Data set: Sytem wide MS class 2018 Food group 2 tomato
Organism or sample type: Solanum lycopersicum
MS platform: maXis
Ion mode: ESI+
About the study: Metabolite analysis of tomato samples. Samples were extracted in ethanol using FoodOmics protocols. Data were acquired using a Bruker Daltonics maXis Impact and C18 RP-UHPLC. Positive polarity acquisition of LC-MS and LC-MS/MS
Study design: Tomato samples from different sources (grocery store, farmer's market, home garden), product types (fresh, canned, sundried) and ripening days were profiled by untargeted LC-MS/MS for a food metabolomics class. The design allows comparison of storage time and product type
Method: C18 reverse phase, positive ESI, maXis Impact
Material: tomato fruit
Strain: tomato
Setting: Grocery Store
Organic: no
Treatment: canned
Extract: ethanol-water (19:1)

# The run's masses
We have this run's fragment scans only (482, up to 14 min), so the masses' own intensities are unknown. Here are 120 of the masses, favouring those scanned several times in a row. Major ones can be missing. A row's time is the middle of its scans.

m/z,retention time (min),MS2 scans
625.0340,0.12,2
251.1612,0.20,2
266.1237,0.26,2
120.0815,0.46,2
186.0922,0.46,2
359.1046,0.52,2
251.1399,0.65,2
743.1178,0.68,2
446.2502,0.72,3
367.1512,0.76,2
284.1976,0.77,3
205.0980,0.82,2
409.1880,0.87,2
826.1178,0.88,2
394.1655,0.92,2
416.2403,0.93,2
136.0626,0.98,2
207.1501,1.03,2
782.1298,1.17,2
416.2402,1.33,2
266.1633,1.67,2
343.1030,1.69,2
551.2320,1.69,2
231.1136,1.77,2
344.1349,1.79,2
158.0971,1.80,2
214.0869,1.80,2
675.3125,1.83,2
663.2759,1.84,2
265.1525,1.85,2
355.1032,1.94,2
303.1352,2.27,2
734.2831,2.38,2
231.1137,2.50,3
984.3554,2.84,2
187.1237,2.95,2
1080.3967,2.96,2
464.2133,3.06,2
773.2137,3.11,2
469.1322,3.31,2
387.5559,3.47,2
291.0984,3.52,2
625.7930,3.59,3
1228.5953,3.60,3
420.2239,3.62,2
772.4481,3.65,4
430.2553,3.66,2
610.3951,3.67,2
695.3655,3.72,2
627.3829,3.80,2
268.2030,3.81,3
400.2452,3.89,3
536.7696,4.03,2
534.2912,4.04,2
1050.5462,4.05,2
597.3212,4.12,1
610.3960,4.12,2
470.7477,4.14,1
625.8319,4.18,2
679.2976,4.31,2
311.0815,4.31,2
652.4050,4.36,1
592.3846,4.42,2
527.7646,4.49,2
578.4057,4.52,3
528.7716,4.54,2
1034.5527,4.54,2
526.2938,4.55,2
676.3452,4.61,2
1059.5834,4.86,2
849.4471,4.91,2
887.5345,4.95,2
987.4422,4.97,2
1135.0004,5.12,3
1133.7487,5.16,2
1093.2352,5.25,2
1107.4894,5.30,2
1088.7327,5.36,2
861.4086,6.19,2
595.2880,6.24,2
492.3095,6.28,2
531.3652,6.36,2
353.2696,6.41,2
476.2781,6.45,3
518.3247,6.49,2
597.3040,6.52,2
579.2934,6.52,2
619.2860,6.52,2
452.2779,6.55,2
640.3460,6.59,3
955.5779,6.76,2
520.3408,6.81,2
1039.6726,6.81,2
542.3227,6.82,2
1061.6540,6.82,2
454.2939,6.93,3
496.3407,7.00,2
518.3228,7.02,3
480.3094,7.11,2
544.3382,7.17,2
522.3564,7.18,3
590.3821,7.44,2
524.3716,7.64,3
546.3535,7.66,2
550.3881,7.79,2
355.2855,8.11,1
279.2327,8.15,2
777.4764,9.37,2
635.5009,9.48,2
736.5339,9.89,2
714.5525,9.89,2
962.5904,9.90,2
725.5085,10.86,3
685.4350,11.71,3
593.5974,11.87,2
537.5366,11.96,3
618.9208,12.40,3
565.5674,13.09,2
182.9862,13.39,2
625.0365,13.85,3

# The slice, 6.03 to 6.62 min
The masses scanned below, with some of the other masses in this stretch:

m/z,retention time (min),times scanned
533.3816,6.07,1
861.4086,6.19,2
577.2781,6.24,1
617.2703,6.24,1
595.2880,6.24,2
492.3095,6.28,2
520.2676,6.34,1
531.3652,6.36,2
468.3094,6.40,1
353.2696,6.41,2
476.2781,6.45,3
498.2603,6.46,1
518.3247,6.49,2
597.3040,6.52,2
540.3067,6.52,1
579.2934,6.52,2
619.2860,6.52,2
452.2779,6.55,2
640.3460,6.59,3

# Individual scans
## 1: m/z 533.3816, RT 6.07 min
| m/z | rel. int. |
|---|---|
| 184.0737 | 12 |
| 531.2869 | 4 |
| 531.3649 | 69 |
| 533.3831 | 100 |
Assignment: Best ion formula, uncertain: C30H54NaO6+. A better scan would help confirm this.

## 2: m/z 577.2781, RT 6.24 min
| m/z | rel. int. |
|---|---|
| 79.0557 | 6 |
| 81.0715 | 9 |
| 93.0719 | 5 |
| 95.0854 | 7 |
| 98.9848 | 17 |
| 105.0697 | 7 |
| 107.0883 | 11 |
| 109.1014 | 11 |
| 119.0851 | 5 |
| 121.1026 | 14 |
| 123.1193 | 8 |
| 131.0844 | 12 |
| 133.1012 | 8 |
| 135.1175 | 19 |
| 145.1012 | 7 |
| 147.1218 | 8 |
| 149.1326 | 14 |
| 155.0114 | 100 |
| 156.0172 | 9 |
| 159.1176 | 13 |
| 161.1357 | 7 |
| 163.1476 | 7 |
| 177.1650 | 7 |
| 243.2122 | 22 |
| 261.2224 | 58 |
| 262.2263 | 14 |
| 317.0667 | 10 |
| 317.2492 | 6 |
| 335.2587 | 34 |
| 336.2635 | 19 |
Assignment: Best ion formula, uncertain: C27H46O11P+.
Assigned peaks: 95.0854 = C7H11+ | 98.9848 = H4O4P+ | 105.0697 = C8H9+ | 109.1014 = C8H13+ | 121.1026 = C9H13+ | 133.1012 = C10H13+ | 135.1175 = C10H15+ | 145.1012 = C11H13+ | 149.1326 = C11H17+ | 155.0114 = C3H8O5P+ | 159.1176 = C12H15+ | 177.1650 = C13H21+ | 243.2122 = C18H27+ | 261.2224 = C18H29O+ | 317.0667 = C16H13O7+ | 317.2492 = C21H33O2+ | 335.2587 = C21H35O3+

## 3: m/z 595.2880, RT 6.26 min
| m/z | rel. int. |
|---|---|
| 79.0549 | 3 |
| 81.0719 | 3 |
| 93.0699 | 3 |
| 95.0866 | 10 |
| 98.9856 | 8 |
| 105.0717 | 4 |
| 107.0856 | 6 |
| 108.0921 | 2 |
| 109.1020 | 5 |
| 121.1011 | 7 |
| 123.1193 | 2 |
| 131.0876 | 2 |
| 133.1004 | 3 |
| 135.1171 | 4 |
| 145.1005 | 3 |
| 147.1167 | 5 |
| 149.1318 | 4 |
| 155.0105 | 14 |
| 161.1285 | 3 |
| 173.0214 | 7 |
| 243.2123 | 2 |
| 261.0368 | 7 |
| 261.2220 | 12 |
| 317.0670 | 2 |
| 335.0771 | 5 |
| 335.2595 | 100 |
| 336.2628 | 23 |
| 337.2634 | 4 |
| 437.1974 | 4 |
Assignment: Likely the lipid LPI 18:3 (C27H47O12P, [M+H]+).
Assigned peaks: 95.0866 = C7H11+ | 98.9856 = H4O4P+ | 107.0856 = C8H11+ | 109.1020 = C8H13+ | 121.1011 = C9H13+ | 135.1171 = C10H15+ | 147.1167 = C11H15+ | 155.0105 = C3H8O5P+ | 173.0214 = C3H10O6P+ | 261.2220 = C18H29O+ | 335.0771 = C9H20O11P+ | 335.2595 = C21H35O3+ | 437.1974 = C19H34O9P+

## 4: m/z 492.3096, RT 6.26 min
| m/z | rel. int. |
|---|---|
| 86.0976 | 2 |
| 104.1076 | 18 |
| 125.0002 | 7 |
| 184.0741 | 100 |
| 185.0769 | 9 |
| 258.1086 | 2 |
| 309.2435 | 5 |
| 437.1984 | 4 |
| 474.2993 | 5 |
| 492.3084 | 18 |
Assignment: Lipid: LPC 16:2 (C24H46NO7P, [M+H]+). The chain is known only by its carbons and double bonds.
Assigned peaks: 104.1076 = C5H14NO+ | 125.0002 = C2H6O4P+ | 184.0741 = C5H15NO4P+ | 309.2435 = C19H33O3+ | 474.2993 = C24H45NO6P+ loss of H2O | 492.3084 = precursor

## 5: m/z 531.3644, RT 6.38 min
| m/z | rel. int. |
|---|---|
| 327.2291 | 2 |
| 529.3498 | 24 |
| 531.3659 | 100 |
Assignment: Best ion formula, uncertain: C30H52NaO6+. A better scan would help confirm this.

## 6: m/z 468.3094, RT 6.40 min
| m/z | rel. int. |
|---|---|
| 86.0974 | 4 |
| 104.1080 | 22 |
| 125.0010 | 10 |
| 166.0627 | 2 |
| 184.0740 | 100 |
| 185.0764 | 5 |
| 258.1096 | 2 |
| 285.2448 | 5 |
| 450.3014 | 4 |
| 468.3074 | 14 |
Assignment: Fragments are those of a lysophosphatidylcholine. Mass fits LPC 14:0, C22H46NO7P, as [M+H]+.
Assigned peaks: 86.0974 = C5H12N+ | 104.1080 = C5H14NO+ | 125.0010 = C2H6O4P+ | 184.0740 = C5H15NO4P+ | 285.2448 = C17H33O3+ | 450.3014 = C22H45NO6P+ loss of H2O | 468.3074 = precursor

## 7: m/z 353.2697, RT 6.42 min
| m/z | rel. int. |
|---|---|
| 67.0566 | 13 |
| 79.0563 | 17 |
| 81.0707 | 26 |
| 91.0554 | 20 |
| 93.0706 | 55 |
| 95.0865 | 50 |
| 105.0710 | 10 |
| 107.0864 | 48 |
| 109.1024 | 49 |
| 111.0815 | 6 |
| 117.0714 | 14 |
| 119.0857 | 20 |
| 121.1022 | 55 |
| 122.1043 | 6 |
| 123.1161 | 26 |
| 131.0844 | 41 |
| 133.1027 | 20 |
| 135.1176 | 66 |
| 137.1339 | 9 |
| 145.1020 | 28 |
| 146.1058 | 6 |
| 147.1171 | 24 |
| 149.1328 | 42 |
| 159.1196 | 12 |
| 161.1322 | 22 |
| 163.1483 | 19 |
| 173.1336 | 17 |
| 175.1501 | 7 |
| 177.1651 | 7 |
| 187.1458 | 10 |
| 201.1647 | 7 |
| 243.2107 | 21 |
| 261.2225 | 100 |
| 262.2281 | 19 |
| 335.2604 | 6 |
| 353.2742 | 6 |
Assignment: Ion formula C21H37O4+; adduct and structure open. Likely class: Fatty Acyls.
Assigned peaks: 81.0707 = C6H9+ | 91.0554 = C7H7+ | 93.0706 = C7H9+ | 95.0865 = C7H11+ | 105.0710 = C8H9+ | 107.0864 = C8H11+ | 109.1024 = C8H13+ | 111.0815 = C7H11O+ | 117.0714 = C9H9+ | 119.0857 = C9H11+ | 121.1022 = C9H13+ | 133.1027 = C10H13+ | 135.1176 = C10H15+ | 137.1339 = C10H17+ | 145.1020 = C11H13+ | 147.1171 = C11H15+ | 149.1328 = C11H17+ | 163.1483 = C12H19+ | 173.1336 = C13H17+ | 175.1501 = C13H19+ | 177.1651 = C13H21+ | 261.2225 = C18H29O+ loss of C3H8O3 | 335.2604 = C21H35O3+ loss of H2O | 353.2742 = precursor

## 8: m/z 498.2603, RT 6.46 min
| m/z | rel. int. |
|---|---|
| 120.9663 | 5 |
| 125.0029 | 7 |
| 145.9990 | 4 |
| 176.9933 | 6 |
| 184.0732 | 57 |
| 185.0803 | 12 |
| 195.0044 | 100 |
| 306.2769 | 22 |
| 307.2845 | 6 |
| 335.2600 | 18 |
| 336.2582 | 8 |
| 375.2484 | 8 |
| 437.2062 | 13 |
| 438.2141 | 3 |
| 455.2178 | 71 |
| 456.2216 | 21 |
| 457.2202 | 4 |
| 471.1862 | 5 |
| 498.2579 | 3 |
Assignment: A weak lead: LPE 18:3, C23H42NO7P, [M+Na]+.
Assigned peaks: 176.9933 = C3H7NaO5P+ | 185.0803 = C7H14NaO4+ | 195.0044 = C3H9NaO6P+ | 306.2769 = C18H37NNaO+ | 335.2600 = C21H35O3+ | 455.2178 = C21H37NaO7P+ loss of C2H5N | 498.2579 = precursor

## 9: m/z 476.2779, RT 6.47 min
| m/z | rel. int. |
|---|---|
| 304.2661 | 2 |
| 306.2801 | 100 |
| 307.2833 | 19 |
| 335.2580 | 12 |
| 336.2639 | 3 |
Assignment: Comes out with scan 8, and together they fit one molecule, C23H42NO7P, as [M+Na]+ there and [M+H]+ here. Likely the lipid LPE 18:3 (C23H42NO7P, [M+H]+).
Assigned peaks: 306.2801 = C20H36NO+

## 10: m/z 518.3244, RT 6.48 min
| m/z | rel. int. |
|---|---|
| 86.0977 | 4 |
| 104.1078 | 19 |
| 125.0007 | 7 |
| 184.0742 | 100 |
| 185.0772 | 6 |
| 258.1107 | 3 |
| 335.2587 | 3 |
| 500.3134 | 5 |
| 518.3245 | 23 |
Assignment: Fragments are those of a lysophosphatidylcholine. Mass fits LPC 18:3, C26H48NO7P, as [M+H]+.
Assigned peaks: 104.1078 = C5H14NO+ | 125.0007 = C2H6O4P+ | 184.0742 = C5H15NO4P+ | 518.3245 = precursor

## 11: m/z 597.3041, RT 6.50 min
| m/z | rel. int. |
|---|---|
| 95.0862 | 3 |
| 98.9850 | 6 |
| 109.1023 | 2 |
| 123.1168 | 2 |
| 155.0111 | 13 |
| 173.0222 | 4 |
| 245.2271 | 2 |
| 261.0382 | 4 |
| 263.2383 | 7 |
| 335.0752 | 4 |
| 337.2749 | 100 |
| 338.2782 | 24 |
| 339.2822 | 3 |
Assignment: A weak lead: LPI 18:2, C27H49O12P, [M+H]+.
Assigned peaks: 98.9850 = H4O4P+ | 155.0111 = C3H8O5P+ | 173.0222 = C3H10O6P+ | 261.0382 = C6H14O9P+ | 263.2383 = C18H31O+ | 335.0752 = C9H20O11P+ | 337.2749 = C21H37O3+

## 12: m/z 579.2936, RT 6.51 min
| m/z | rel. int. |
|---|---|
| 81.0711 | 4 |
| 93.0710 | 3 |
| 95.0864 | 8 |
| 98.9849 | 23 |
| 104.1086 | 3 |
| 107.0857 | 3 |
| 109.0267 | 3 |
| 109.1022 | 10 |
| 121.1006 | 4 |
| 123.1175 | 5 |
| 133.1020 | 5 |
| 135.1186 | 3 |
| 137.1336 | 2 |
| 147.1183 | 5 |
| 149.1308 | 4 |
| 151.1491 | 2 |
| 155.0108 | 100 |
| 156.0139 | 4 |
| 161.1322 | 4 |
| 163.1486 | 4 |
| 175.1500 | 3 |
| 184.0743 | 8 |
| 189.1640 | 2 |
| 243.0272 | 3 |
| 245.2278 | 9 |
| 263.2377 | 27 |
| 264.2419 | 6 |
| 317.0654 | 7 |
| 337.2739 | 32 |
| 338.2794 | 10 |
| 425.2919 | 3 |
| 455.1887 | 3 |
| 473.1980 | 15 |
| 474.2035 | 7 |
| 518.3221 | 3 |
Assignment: Comes out with scan 11, and the two masses fit one molecule, C27H49O12P, as [M+H]+ there and [M+H-H2O]+ here. The ion is then C27H48O11P+.
Assigned peaks: 95.0864 = C7H11+ | 98.9849 = H4O4P+ | 109.1022 = C8H13+ | 123.1175 = C9H15+ | 133.1020 = C10H13+ | 147.1183 = C11H15+ | 155.0108 = C3H8O5P+ | 245.2278 = C18H29+ | 263.2377 = C18H31O+ | 317.0654 = C9H18O10P+

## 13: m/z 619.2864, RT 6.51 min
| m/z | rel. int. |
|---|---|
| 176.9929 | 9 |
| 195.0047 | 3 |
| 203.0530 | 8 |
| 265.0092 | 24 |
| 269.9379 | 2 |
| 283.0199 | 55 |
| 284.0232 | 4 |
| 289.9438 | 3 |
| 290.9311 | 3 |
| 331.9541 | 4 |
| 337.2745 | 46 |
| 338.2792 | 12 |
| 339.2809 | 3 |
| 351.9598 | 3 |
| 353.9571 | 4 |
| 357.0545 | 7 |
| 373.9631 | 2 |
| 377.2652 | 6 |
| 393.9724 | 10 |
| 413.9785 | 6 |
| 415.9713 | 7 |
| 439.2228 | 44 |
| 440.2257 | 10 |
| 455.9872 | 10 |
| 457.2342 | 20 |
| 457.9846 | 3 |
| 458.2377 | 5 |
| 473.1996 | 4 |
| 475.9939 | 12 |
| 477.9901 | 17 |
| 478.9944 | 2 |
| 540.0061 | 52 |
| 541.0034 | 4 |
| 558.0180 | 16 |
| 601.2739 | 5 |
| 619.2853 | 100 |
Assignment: Comes out with scan 11, and together they fit one molecule, C27H49O12P, as [M+H]+ there and [M+Na]+ here. Likely the lipid LPI 18:2 (C27H49O12P, [M+Na]+).
Assigned peaks: 176.9929 = C3H7NaO5P+ | 195.0047 = C3H9NaO6P+ | 203.0530 = C6H12NaO6+ | 265.0092 = C6H11NaO8P+ | 283.0199 = C6H13NaO9P+ | 439.2228 = C21H37NaO6P+ | 457.2342 = C21H39NaO7P+ | 619.2853 = precursor

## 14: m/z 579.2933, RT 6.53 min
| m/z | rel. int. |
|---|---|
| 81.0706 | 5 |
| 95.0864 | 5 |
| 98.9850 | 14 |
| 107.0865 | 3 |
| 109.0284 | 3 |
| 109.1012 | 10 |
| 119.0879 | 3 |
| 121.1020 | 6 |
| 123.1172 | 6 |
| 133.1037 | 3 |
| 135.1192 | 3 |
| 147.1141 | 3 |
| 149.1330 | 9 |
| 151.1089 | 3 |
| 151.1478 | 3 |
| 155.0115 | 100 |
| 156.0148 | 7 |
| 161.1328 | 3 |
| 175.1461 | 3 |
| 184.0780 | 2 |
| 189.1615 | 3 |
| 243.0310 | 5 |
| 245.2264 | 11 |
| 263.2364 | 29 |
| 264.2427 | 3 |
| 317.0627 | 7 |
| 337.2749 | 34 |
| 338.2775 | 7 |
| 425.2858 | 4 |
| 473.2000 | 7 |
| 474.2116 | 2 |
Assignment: Comes out with scan 11, and the two masses fit one molecule, C27H49O12P, as [M+H]+ there and [M+H-H2O]+ here. That would make the ion C27H48O11P+.
Assigned peaks: 81.0706 = C6H9+ | 95.0864 = C7H11+ | 98.9850 = H4O4P+ | 109.1012 = C8H13+ | 121.1020 = C9H13+ | 123.1172 = C9H15+ | 149.1330 = C11H17+ | 155.0115 = C3H8O5P+ | 243.0310 = C13H7O5+ | 337.2749 = C21H37O3+

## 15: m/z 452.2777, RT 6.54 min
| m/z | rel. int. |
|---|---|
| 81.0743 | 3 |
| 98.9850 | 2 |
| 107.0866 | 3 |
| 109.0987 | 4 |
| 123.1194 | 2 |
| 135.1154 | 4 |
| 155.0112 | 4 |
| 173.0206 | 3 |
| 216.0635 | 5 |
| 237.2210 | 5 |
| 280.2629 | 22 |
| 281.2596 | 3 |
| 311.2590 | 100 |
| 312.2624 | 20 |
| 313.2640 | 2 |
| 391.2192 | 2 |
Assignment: Lipid: LPE 16:1 (C21H42NO7P, [M+H]+). Double-bond position and branching are not determined.
Assigned peaks: 216.0635 = C5H15NO6P+ | 311.2590 = C19H35O3+

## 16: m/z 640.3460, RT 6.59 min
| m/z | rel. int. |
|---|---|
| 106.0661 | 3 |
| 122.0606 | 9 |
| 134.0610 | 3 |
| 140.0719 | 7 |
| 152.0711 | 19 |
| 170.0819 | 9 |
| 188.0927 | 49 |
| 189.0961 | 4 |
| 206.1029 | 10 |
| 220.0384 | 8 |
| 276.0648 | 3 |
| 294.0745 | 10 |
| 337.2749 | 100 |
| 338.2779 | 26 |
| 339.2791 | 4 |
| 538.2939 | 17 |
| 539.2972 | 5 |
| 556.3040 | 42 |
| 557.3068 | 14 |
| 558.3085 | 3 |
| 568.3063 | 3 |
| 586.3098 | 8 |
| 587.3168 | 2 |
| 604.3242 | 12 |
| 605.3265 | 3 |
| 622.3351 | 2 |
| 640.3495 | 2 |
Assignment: Ion C29H55NO12P+, likely [M+H]+ of C29H54NO12P; structure open. Likely class: Glycerophospholipids.
Ranked candidates for C29H54NO12P [M+H]+: CCCCCC=CCC=CCCCCCCCC(=O)OCC(O)COP(=O)(O)OCCNCC1(O)OCC(O)C(O)C1O (0.44) | CCCCCC=CCC=CCCCCCCCC(=O)OC(CO)COP(=O)(O)OCCNCC1(O)OCC(O)C(O)C1O (0.27) | Hexosyl LPE 18:2, CCCCCC=CCC=CCCCCCCCC(=O)OC(CO)COP(=O)(O)OCCNC1OC(CO)C(O)C(O)C1O (0.06) | other (0.23)
Assigned peaks: 122.0606 = C7H8NO+ | 140.0719 = C7H10NO2+ | 152.0711 = C8H10NO2+ | 170.0819 = C8H12NO3+ | 188.0927 = C8H14NO4+ | 206.1029 = C8H16NO5+ | 220.0384 = C7H11NO5P+ | 294.0745 = C10H17NO7P+ | 337.2749 = C21H37O3+ | 538.2939 = C28H45NO7P+ | 640.3495 = precursor

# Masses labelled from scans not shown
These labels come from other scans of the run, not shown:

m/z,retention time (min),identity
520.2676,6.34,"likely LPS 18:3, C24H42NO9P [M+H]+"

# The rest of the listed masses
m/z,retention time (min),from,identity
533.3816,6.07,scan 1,tentatively C30H54NaO6+
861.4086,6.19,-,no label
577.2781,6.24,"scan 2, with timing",probably [M+H-H2O]+ of the molecule that gives 595.2880 (likely LPI 18:3)
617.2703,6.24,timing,probably [M+Na]+ of the molecule that gives 595.2880 (likely LPI 18:3)
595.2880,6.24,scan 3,"likely LPI 18:3, C27H47O12P [M+H]+"
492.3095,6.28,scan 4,"LPC 16:2, C24H46NO7P [M+H]+"
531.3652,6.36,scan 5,tentatively C30H52NaO6+
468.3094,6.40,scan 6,"LPC 14:0, C22H46NO7P [M+H]+"
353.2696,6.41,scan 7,C21H37O4+
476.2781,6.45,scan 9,"likely LPE 18:3, C23H42NO7P [M+H]+"
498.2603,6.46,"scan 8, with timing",probably [M+Na]+ of the molecule that gives 476.2781 (likely LPE 18:3)
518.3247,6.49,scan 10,"LPC 18:3, C26H48NO7P [M+H]+"
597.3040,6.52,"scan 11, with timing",probably [M+H]+ of the molecule that gives 619.2860 (likely LPI 18:2)
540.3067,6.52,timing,probably [M+Na]+ of the molecule that gives 518.3247 (LPC 18:3)
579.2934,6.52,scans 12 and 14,tentatively C27H48O11P+
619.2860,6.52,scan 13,"likely LPI 18:2, C27H49O12P [M+Na]+"
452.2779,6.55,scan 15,"LPE 16:1, C21H42NO7P [M+H]+"
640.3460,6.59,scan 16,probably C29H54NO12P [M+H]+

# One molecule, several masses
- At 6.24 min, 3 masses probably come from one molecule, likely LPI 18:3 (C27H47O12P): 595.2880 [M+H]+, 617.2703 [M+Na]+ and 577.2781 [M+H-H2O]+.
- At 6.45 min, 2 masses probably come from one molecule, likely LPE 18:3 (C23H42NO7P): 476.2781 [M+H]+ and 498.2603 [M+Na]+.
- At 6.49 min, 2 masses probably come from one molecule, LPC 18:3 (C26H48NO7P): 518.3247 [M+H]+ and 540.3067 [M+Na]+.
- At 6.52 min, 2 masses probably come from one molecule, likely LPI 18:2 (C27H49O12P): 619.2860 [M+Na]+ and 597.3040 [M+H]+.